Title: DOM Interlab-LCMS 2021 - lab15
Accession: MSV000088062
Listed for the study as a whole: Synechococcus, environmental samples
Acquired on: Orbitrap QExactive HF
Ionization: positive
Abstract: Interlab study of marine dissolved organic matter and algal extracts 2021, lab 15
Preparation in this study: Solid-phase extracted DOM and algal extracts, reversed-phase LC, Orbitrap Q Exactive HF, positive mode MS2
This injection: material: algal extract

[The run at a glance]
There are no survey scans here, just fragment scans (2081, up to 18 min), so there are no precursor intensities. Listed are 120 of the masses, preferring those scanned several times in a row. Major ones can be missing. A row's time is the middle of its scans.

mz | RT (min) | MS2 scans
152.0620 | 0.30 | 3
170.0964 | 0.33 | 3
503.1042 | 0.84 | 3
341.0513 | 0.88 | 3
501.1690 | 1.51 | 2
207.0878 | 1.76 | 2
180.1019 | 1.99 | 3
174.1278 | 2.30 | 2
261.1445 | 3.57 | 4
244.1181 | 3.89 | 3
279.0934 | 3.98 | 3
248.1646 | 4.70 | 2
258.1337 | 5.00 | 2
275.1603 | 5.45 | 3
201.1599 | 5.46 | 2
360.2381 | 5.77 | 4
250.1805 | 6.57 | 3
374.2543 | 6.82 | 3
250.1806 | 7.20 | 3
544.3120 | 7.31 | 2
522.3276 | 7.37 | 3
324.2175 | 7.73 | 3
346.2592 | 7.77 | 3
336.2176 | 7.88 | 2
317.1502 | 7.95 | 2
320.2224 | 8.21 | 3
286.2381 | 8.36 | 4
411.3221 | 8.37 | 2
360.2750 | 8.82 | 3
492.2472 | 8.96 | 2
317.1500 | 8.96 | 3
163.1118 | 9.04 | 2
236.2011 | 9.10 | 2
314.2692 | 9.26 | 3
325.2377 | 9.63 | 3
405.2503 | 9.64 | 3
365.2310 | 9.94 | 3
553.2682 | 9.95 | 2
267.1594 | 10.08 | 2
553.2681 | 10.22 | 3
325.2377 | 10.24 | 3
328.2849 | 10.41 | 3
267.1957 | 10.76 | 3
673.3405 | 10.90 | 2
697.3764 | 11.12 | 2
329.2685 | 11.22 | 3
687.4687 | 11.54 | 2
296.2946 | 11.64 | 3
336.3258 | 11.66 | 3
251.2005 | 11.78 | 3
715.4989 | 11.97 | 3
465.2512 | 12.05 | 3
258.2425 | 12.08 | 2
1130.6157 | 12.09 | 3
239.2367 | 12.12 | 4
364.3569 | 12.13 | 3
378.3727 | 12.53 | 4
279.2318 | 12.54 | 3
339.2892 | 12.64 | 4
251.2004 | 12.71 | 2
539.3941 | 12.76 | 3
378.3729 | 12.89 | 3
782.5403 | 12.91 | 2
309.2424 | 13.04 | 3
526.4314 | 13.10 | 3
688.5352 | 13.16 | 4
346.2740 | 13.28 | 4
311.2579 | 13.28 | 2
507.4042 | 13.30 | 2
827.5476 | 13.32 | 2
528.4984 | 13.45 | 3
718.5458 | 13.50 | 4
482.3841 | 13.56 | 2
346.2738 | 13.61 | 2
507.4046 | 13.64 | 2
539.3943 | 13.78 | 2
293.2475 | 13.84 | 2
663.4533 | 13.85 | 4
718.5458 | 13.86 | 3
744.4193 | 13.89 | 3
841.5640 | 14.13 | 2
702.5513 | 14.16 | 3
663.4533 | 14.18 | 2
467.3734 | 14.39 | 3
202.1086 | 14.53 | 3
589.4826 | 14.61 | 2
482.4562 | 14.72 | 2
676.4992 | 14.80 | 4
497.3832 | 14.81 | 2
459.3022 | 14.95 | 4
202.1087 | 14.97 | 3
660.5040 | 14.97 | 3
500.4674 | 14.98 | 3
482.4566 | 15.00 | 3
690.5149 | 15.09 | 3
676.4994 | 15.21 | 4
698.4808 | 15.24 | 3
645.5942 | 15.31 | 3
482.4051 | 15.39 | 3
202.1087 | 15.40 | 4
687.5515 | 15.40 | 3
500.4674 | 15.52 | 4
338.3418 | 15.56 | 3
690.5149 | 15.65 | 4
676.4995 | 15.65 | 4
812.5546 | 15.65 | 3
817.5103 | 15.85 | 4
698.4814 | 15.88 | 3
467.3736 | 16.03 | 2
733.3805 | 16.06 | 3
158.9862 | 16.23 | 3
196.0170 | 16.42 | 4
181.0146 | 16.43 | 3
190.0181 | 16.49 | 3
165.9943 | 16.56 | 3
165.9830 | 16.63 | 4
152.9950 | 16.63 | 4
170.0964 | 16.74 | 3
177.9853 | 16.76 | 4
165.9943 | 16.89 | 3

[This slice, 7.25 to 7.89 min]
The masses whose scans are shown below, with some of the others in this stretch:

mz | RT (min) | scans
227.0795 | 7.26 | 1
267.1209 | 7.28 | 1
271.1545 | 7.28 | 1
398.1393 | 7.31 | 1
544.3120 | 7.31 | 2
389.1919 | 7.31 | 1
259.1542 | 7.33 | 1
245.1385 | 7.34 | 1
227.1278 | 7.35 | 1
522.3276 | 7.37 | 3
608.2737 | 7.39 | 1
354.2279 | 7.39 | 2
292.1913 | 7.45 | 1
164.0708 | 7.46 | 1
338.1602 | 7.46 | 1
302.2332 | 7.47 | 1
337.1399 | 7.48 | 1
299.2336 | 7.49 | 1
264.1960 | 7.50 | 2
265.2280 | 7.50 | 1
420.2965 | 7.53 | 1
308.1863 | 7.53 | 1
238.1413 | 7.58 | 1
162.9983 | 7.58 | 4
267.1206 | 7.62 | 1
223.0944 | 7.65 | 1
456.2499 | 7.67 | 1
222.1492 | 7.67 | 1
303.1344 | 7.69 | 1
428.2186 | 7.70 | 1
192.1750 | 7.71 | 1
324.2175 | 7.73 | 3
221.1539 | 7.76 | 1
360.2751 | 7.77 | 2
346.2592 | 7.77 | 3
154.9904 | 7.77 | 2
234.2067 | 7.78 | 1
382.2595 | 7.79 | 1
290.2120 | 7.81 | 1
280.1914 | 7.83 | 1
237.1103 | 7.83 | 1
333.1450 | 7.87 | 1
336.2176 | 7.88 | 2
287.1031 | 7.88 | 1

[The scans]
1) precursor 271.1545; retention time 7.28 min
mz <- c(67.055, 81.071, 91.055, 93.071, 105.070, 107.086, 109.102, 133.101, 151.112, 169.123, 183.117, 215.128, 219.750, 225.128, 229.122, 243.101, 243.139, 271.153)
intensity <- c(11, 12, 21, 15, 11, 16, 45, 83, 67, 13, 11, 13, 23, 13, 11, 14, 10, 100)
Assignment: Ranked ion formulas (unconfirmed): C14H23O5+ 0.84. The first would be C14H22O5 as [M+H]+. If C14H23O5+: fragments: 215.128 C11H19O4+, 169.123 C10H17O2+, 151.112 C10H15O+, 133.101 C10H13+, 109.102 C8H13+, 107.086 C8H11+, 105.070 C8H9+, 93.071 C7H9+, 91.055 C7H7+, 81.071 C6H9+, 67.055 C5H7+. Neutral losses: C6H10O5 to 109.102.

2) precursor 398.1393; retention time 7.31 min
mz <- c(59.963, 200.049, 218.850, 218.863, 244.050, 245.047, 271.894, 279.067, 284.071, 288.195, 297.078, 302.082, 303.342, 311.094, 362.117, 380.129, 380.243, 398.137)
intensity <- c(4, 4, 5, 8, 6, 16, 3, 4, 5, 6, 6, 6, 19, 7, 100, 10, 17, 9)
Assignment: Ranked ion formulas (unconfirmed): C25H20NO4+ 0.79. If C25H20NO4+: fragment formulas: 380.129 C25H18NO3+, 362.117 C25H16NO2+, 302.082 C19H12NO3+, 284.071 C19H10NO2+. Neutral losses: H2O to 380.129.

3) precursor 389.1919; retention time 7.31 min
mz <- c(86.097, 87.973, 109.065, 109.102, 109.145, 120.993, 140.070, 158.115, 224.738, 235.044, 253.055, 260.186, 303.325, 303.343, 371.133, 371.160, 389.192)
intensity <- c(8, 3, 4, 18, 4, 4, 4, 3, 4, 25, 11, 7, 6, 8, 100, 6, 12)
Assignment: Low-mass fragments fit 109.102 C8H13+, 86.097 C5H12N+.

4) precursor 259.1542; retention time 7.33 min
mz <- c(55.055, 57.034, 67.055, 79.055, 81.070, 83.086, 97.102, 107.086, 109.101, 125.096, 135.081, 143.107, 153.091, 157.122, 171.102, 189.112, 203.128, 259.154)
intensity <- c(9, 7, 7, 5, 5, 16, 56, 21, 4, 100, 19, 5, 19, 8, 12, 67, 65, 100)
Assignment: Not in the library, but it fragments like Diethyl 2-methyl-3-oxosuccinate (CCOC(=O)C(=O)C(C)C(=O)OCC) offset by +56.0626 = +C4H8. Likely C13H22O5, observed as [M+H]+. The formula is firmer than the structure.
Annotated peaks:
55.055 C4H7+
57.034 C3H5O+
67.055 C5H7+
79.055 C6H7+
81.070 C6H9+
83.086 C6H11+
97.102 C7H13+
107.086 C8H11+
125.096 C8H13O+
135.081 C9H11O+
153.091 C9H13O2+
157.122 C9H17O2+
203.128 C10H19O4+ loss of C3H4O
259.154 C13H23O5+ precursor

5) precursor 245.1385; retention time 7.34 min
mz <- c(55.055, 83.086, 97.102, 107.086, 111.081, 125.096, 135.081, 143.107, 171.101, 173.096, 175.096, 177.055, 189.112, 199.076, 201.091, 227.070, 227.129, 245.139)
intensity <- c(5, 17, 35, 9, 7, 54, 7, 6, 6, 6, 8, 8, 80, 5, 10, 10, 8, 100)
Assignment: Composition C12H21O5+; not identified further. (p = 0.98).
Annotated peaks:
55.055 C4H7+
83.086 C6H11+
97.102 C7H13+
107.086 C8H11+
111.081 C7H11O+
125.096 C8H13O+
135.081 C9H11O+
143.107 C8H15O2+
171.101 C9H15O3+ loss of C3H6O2
173.096 C12H13O+
175.096 C8H15O4+ loss of C4H6O
189.112 C9H17O4+ loss of C3H4O
227.129 C12H19O4+ loss of H2O
245.139 C12H21O5+ precursor

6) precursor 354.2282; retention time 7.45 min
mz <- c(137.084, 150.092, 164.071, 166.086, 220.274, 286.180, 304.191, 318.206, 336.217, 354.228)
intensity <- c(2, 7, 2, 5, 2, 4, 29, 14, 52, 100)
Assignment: C19H32NO5+; most likely C19H31NO5 as [M+H]+. No structure assigned. (p = 0.96).
Annotated peaks:
150.092 C9H12NO+
166.086 C9H12NO2+
286.180 C18H24NO2+
304.191 C18H26NO3+
318.206 C19H28NO3+ loss of 2 H2O
336.217 C19H30NO4+ loss of H2O
354.228 C19H32NO5+ precursor

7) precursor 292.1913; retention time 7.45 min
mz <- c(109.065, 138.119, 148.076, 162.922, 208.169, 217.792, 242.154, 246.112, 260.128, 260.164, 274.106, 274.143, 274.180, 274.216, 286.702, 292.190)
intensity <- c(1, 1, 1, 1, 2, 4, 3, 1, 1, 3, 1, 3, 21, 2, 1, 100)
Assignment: C17H26NO3+; most likely C17H25NO3 as [M+H]+. No structure assigned. (p = 0.86).
Candidates for C17H25NO3 [M+H]+, with the chance of each:
Lyconnotine, COC(=O)C(C)CC12C3=CCC(O)C1CCCN2CC=C3 (0.14)
Annopodine, COC(=O)C1=C2CC3CN4CCCC(C(O)C1)C24CC3C (0.11)
COC(=O)C(c1ccccc1)C1(O)CC(C)N(C)CC1C (0.04)
other (0.71)
Annotated peaks:
109.065 C7H9O+
148.076 C9H10NO+
208.169 C13H22NO+ loss of C4H4O2
242.154 C16H20NO+
260.164 C16H22NO2+ loss of CH4O
274.180 C17H24NO2+ loss of H2O
292.190 C17H26NO3+ precursor

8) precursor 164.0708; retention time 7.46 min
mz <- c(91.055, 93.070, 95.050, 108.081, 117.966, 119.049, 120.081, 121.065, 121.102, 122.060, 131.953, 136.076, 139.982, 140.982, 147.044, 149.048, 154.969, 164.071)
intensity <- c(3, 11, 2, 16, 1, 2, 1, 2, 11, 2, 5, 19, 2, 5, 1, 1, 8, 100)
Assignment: Composition C9H10NO2+; not identified further. (p = 1.00).
Annotated peaks:
91.055 C7H7+ loss of C2H3NO2
93.070 C7H9+ loss of C2HNO2
95.050 C6H7O+ loss of C3H3NO
108.081 C7H10N+ loss of C2O2
119.049 C8H7O+ loss of CH3NO
120.081 C8H10N+ loss of CO2
121.065 C8H9O+ loss of HNCO
122.060 C7H8NO+ loss of C2H2O
136.076 C8H10NO+ loss of CO
147.044 C9H7O2+ loss of NH3
164.071 C9H10NO2+ precursor

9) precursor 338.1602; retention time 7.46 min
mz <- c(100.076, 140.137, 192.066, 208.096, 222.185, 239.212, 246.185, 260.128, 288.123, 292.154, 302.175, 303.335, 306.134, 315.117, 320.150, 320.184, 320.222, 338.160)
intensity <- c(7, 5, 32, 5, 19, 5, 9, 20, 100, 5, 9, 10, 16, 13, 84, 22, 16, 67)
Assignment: C17H24NO6+; most likely C17H23NO6 as [M+H]+. No structure assigned. (p = 0.91).
Annotated peaks:
100.076 C5H10NO+
192.066 C10H10NO3+
208.096 C11H14NO3+
222.185 C14H24NO+
260.128 C15H18NO3+ loss of C2H6O3
288.123 C16H18NO4+
292.154 C16H22NO4+ loss of CH2O2
306.134 C16H20NO5+ loss of CH4O
320.150 C17H22NO5+ loss of H2O
338.160 C17H24NO6+ precursor

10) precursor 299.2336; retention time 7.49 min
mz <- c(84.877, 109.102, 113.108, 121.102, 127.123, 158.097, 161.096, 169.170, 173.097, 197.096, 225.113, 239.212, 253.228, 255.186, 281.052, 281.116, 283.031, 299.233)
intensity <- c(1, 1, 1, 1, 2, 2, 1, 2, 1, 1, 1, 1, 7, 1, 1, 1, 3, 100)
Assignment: Low-mass fragments fit 169.170 C10H21N2+, 127.123 C7H15N2+, 121.102 C9H13+, 113.108 C6H13N2+, 109.102 C8H13+.

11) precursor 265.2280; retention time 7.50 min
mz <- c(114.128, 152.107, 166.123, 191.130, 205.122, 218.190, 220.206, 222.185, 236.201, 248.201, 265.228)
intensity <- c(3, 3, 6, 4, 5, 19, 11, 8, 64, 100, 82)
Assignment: Composition C16H29N2O+; not identified further. (p = 0.94).
Annotated peaks:
166.123 C10H16NO+ loss of C6H13N
218.190 C15H24N+ loss of CH5NO
220.206 C15H26N+ loss of CH3NO
222.185 C14H24NO+ loss of C2H5N
236.201 C15H26NO+ loss of CH3N
248.201 C16H26NO+ loss of NH3
265.228 C16H29N2O+ precursor

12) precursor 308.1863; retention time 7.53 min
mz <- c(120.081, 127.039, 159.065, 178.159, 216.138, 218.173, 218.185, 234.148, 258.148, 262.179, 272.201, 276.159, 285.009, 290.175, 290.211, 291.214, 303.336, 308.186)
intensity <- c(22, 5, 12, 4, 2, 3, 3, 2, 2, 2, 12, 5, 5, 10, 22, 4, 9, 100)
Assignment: Low-mass fragments fit 127.039 C6H7O3+, 120.081 C8H10N+. Possible markers: 120.081 (phenylalanine immonium).

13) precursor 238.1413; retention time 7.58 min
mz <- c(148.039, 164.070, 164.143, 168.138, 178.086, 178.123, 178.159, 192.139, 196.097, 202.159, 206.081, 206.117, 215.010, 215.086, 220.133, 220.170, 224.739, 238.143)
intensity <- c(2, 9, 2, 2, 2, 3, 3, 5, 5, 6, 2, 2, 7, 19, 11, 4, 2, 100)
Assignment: Low-mass fragments fit 168.138 C10H18NO+.

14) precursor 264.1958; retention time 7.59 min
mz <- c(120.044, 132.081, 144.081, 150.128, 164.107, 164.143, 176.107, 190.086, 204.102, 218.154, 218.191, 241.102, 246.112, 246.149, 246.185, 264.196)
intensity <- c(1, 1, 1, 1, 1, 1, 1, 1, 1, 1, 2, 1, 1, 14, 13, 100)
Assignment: C16H26NO2+; most likely C16H25NO2 as [M+H]+. No structure assigned. (p = 0.85).
Candidates for C16H25NO2 [M+H]+, with the chance of each:
CC1CC2CC3OC24C(O)CCN2CCCC3C24C1 (0.04)
CC1CCC2(O)N3CCCC4C(=O)CC1C42CCC3 (0.04)
Fawcettimine, CC1CC2CC(=O)C3CCCN4CCCC23C4(O)C1 (0.04)
Lycodoline, CC1CC2CC(=O)C3CCCN4CCCC2(O)C34C1 (0.03)
other (0.85)
Annotated peaks:
120.044 C7H6NO+
132.081 C9H10N+
144.081 C10H10N+
150.128 C10H16N+
164.107 C10H14NO+
164.143 C11H18N+
176.107 C11H14NO+ loss of C5H12O
218.154 C14H20NO+ loss of C2H6O
218.191 C15H24N+ loss of CH2O2
246.185 C16H24NO+ loss of H2O
264.196 C16H26NO2+ precursor

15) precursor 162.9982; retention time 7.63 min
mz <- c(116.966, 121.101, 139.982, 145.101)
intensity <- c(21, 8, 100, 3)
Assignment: Reads as inorganic or metal-containing ion. (p = 0.80)

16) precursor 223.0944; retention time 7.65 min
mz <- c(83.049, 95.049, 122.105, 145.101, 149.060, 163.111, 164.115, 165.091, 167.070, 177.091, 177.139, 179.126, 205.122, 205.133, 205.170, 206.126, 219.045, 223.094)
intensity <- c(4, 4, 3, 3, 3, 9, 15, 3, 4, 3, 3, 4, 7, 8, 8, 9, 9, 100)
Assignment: Low-mass fragments fit 95.049 C6H7O+, 83.049 C5H7O+.

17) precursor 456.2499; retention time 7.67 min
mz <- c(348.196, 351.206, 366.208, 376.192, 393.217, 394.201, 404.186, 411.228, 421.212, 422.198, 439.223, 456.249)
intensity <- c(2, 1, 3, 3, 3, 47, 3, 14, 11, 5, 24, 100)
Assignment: Composition C25H34N3O5+; not identified further. (p = 0.97).
Annotated peaks:
348.196 C23H26NO2+
366.208 C23H28NO3+ loss of C2H6N2O2
376.192 C24H26NO3+
393.217 C24H29N2O3+ loss of CH5NO2
394.201 C24H28NO4+ loss of CH6N2O
411.228 C24H31N2O4+ loss of CH3NO
421.212 C25H29N2O4+ loss of H2O + NH3
439.223 C25H31N2O5+ loss of NH3
456.249 C25H34N3O5+ precursor

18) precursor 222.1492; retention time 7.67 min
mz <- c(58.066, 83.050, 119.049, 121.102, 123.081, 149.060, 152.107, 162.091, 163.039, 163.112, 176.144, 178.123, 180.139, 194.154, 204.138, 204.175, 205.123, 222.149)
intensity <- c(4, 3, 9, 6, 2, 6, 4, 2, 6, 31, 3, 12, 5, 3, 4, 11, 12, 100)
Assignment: Composition C13H20NO2+; not identified further. (p = 0.99).
Annotated peaks:
58.066 C3H8N+
83.050 C5H7O+
119.049 C8H7O+
121.102 C9H13+
123.081 C8H11O+ loss of C5H9NO
149.060 C9H9O2+ loss of C4H11N
152.107 C9H14NO+ loss of C4H6O
162.091 C10H12NO+ loss of C3H8O
163.112 C11H15O+ loss of C2H5NO
176.144 C12H18N+ loss of CH2O2
178.123 C11H16NO+ loss of C2H4O
180.139 C11H18NO+ loss of C2H2O
194.154 C12H20NO+ loss of CO
204.138 C13H18NO+ loss of H2O
205.123 C13H17O2+ loss of NH3
222.149 C13H20NO2+ precursor

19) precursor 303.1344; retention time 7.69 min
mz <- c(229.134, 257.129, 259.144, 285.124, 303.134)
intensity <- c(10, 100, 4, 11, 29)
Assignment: C16H19N2O4+; most likely C16H18N2O4 as [M+H]+. No structure assigned. (p = 0.93).
Candidates for C16H18N2O4 [M+H]+, with the chance of each:
C=CC1=C(C)C(=CC2=C(C)C(CCC(=O)O)C(=O)N2)NC1=O (0.10)
CCC1=C(C)C(=O)NC1=CC1=NC(=O)C(CCC(=O)O)=C1C (in silico) (0.07)
other (0.83)
Annotated peaks:
229.134 C14H17N2O+ loss of C2H2O3
257.129 C15H17N2O2+ loss of CH2O2
259.144 C15H19N2O2+ loss of CO2
285.124 C16H17N2O3+ loss of H2O
303.134 C16H19N2O4+ precursor

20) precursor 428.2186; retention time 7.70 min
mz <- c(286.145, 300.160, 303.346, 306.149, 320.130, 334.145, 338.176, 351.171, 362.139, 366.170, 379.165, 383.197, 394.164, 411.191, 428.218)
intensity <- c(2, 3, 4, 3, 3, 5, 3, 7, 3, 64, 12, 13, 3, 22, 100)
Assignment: Composition C23H30N3O5+; not identified further. (p = 1.00).
Annotated peaks:
300.160 C18H22NO3+
306.149 C20H20NO2+
334.145 C21H20NO3+
338.176 C21H24NO3+ loss of C2H6N2O2
351.171 C21H23N2O3+ loss of C2H7NO2
366.170 C22H24NO4+ loss of CH6N2O
379.165 C22H23N2O4+
383.197 C22H27N2O4+ loss of CH3NO
411.191 C23H27N2O5+ loss of NH3
428.218 C23H30N3O5+ precursor

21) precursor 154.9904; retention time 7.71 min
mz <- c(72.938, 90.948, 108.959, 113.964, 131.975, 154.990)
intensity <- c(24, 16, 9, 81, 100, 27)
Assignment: Reads as inorganic or metal-containing ion. (p = 0.80)

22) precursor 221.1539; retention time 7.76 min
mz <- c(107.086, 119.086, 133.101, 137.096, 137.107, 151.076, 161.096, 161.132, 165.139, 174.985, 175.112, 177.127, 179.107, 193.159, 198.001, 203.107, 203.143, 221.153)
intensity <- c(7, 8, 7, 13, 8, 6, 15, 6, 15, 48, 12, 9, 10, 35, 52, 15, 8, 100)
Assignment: Composition C14H21O2+; not identified further. (p = 0.97).
Annotated peaks:
107.086 C8H11+
119.086 C9H11+
133.101 C10H13+ loss of C4H8O2
137.096 C9H13O+ loss of C5H8O
151.076 C9H11O2+ loss of C5H10
161.096 C11H13O+ loss of C3H8O
161.132 C12H17+ loss of C2H4O2
175.112 C12H15O+ loss of C2H6O
177.127 C12H17O+ loss of C2H4O
179.107 C11H15O2+ loss of C3H6
193.159 C13H21O+ loss of CO
203.143 C14H19O+ loss of H2O
221.153 C14H21O2+ precursor

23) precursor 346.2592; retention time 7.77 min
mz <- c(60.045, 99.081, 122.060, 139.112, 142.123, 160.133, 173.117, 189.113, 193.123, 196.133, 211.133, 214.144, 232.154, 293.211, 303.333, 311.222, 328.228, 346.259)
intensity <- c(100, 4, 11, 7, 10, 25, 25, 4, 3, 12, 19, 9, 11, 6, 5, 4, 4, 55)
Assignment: Tentative composition C18H36NO5+. A better scan would help confirm this. (p = 0.81).
Annotated peaks:
60.045 C2H6NO+
99.081 C6H11O+
122.060 C7H8NO+
139.112 C9H15O+
142.123 C8H16NO+
160.133 C8H18NO2+
173.117 C9H17O3+
214.144 C11H20NO3+
232.154 C11H22NO4+
293.211 C18H29O3+ loss of 2 H2O + NH3
346.259 C18H36NO5+ precursor

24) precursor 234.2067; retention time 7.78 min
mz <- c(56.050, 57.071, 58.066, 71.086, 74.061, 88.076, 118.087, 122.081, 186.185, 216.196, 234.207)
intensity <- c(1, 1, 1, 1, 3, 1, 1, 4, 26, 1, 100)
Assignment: [M+H]+ of C12H27NO3; best candidate, uncertain: N,N-bis(2-hydroxyethyl)octan-1-amine oxide, CCCCCCCC[N+]([O-])(CCO)CCO. (p = 0.53). Likely class: Organonitrogen compounds.
Candidates for C12H27NO3 [M+H]+, with the chance of each:
N,N-bis(2-hydroxyethyl)octan-1-amine oxide, CCCCCCCC[N+]([O-])(CCO)CCO (0.53)
CCCCC(CC)C[N+]([O-])(CCO)CCO (in silico) (0.03)
other (0.44)
Annotated peaks:
56.050 C3H6N+
58.066 C3H8N+
74.061 C3H8NO+
88.076 C4H10NO+
118.087 C5H12NO2+
122.081 C4H12NO3+
186.185 C11H24NO+ loss of CH4O2
216.196 C12H26NO2+ loss of H2O
234.207 C12H28NO3+ precursor

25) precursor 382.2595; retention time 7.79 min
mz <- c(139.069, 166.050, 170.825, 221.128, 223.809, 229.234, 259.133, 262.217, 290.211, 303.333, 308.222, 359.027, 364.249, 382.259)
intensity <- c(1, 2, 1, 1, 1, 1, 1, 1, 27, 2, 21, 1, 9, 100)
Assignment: C21H36NO5+; most likely C21H35NO5 as [M+H]+. No structure assigned. (p = 0.76).
Annotated peaks:
166.050 C8H8NO3+
290.211 C18H28NO2+ loss of C3H8O3
308.222 C18H30NO3+ loss of C3H6O2
364.249 C21H34NO4+ loss of H2O
382.259 C21H36NO5+ precursor

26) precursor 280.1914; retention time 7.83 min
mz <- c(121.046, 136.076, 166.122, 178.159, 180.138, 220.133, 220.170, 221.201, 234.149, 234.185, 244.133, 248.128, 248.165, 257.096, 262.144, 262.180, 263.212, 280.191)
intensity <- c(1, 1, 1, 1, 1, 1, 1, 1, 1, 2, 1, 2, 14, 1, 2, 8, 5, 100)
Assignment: C16H26NO3+; most likely C16H25NO3 as [M+H]+. No structure assigned. (p = 0.86).
Annotated peaks:
136.076 C8H10NO+
166.122 C10H16NO+
178.159 C12H20N+
180.138 C11H18NO+
220.133 C13H18NO2+ loss of C3H8O
220.170 C14H22NO+ loss of C2H4O2
234.149 C14H20NO2+ loss of C2H6O
234.185 C15H24NO+ loss of CH2O2
248.165 C15H22NO2+ loss of CH4O
262.180 C16H24NO2+ loss of H2O
280.191 C16H26NO3+ precursor

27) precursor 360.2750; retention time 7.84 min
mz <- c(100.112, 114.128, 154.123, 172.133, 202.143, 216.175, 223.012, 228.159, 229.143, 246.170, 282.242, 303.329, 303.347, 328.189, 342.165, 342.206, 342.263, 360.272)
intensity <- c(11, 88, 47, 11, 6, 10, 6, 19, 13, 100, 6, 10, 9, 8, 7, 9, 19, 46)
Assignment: C19H38NO5+; most likely C19H37NO5 as [M+H]+. No structure assigned. (p = 0.81).
Annotated peaks:
100.112 C6H14N+
114.128 C7H16N+
154.123 C9H16NO+
172.133 C9H18NO2+
228.159 C12H22NO3+
229.143 C12H21O4+
246.170 C12H24NO4+
360.272 C19H38NO5+ precursor

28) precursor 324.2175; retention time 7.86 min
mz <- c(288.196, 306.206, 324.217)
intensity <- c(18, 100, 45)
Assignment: C18H30NO4+; most likely C18H29NO4 as [M+H]+. No structure assigned. (p = 0.97).
Annotated peaks:
288.196 C18H26NO2+ loss of 2 H2O
306.206 C18H28NO3+ loss of H2O
324.217 C18H30NO4+ precursor

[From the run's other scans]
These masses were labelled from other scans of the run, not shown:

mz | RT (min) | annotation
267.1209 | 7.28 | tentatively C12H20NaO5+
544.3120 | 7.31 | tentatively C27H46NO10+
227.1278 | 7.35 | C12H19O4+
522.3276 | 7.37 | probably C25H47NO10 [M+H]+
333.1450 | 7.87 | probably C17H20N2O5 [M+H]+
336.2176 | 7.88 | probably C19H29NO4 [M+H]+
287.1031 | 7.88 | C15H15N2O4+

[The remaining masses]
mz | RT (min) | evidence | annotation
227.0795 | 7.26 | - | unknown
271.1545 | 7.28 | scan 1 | unknown
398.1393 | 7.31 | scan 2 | unknown
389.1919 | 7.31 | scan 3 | unknown
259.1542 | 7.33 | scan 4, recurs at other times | probably C13H22O5 [M+H]+ (perhaps background, or a peak's tail)
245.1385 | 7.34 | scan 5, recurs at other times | C12H21O5+ (perhaps background, or a peak's tail)
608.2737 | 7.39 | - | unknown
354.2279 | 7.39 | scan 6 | probably C19H31NO5 [M+H]+
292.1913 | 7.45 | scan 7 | probably C17H25NO3 [M+H]+
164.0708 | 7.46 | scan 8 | C9H10NO2+
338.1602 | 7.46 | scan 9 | probably C17H23NO6 [M+H]+
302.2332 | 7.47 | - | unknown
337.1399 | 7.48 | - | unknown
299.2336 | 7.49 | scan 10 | unknown
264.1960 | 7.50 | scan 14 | probably C16H25NO2 [M+H]+
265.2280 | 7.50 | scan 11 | C16H29N2O+
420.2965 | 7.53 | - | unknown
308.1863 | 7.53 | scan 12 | unknown
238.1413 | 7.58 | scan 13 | unknown
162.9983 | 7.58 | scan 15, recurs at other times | probably an inorganic or metal-containing ion (perhaps background, or a peak's tail)
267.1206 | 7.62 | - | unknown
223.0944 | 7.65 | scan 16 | unknown
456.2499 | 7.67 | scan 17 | C25H34N3O5+
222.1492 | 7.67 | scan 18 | C13H20NO2+
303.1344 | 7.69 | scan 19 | probably C16H18N2O4 [M+H]+
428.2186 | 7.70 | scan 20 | C23H30N3O5+
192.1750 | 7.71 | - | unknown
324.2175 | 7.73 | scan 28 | probably C18H29NO4 [M+H]+
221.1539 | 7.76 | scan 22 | C14H21O2+
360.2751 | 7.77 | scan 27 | probably C19H37NO5 [M+H]+
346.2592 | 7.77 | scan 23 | tentatively C18H36NO5+
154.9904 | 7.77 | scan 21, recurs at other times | probably an inorganic or metal-containing ion (perhaps background, or a peak's tail)
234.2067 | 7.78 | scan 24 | tentatively N,N-bis(2-hydroxyethyl)octan-1-amine oxide, C12H27NO3 [M+H]+, usually a lab contaminant
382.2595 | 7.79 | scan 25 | probably C21H35NO5 [M+H]+
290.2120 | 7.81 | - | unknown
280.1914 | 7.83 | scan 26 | probably C16H25NO3 [M+H]+
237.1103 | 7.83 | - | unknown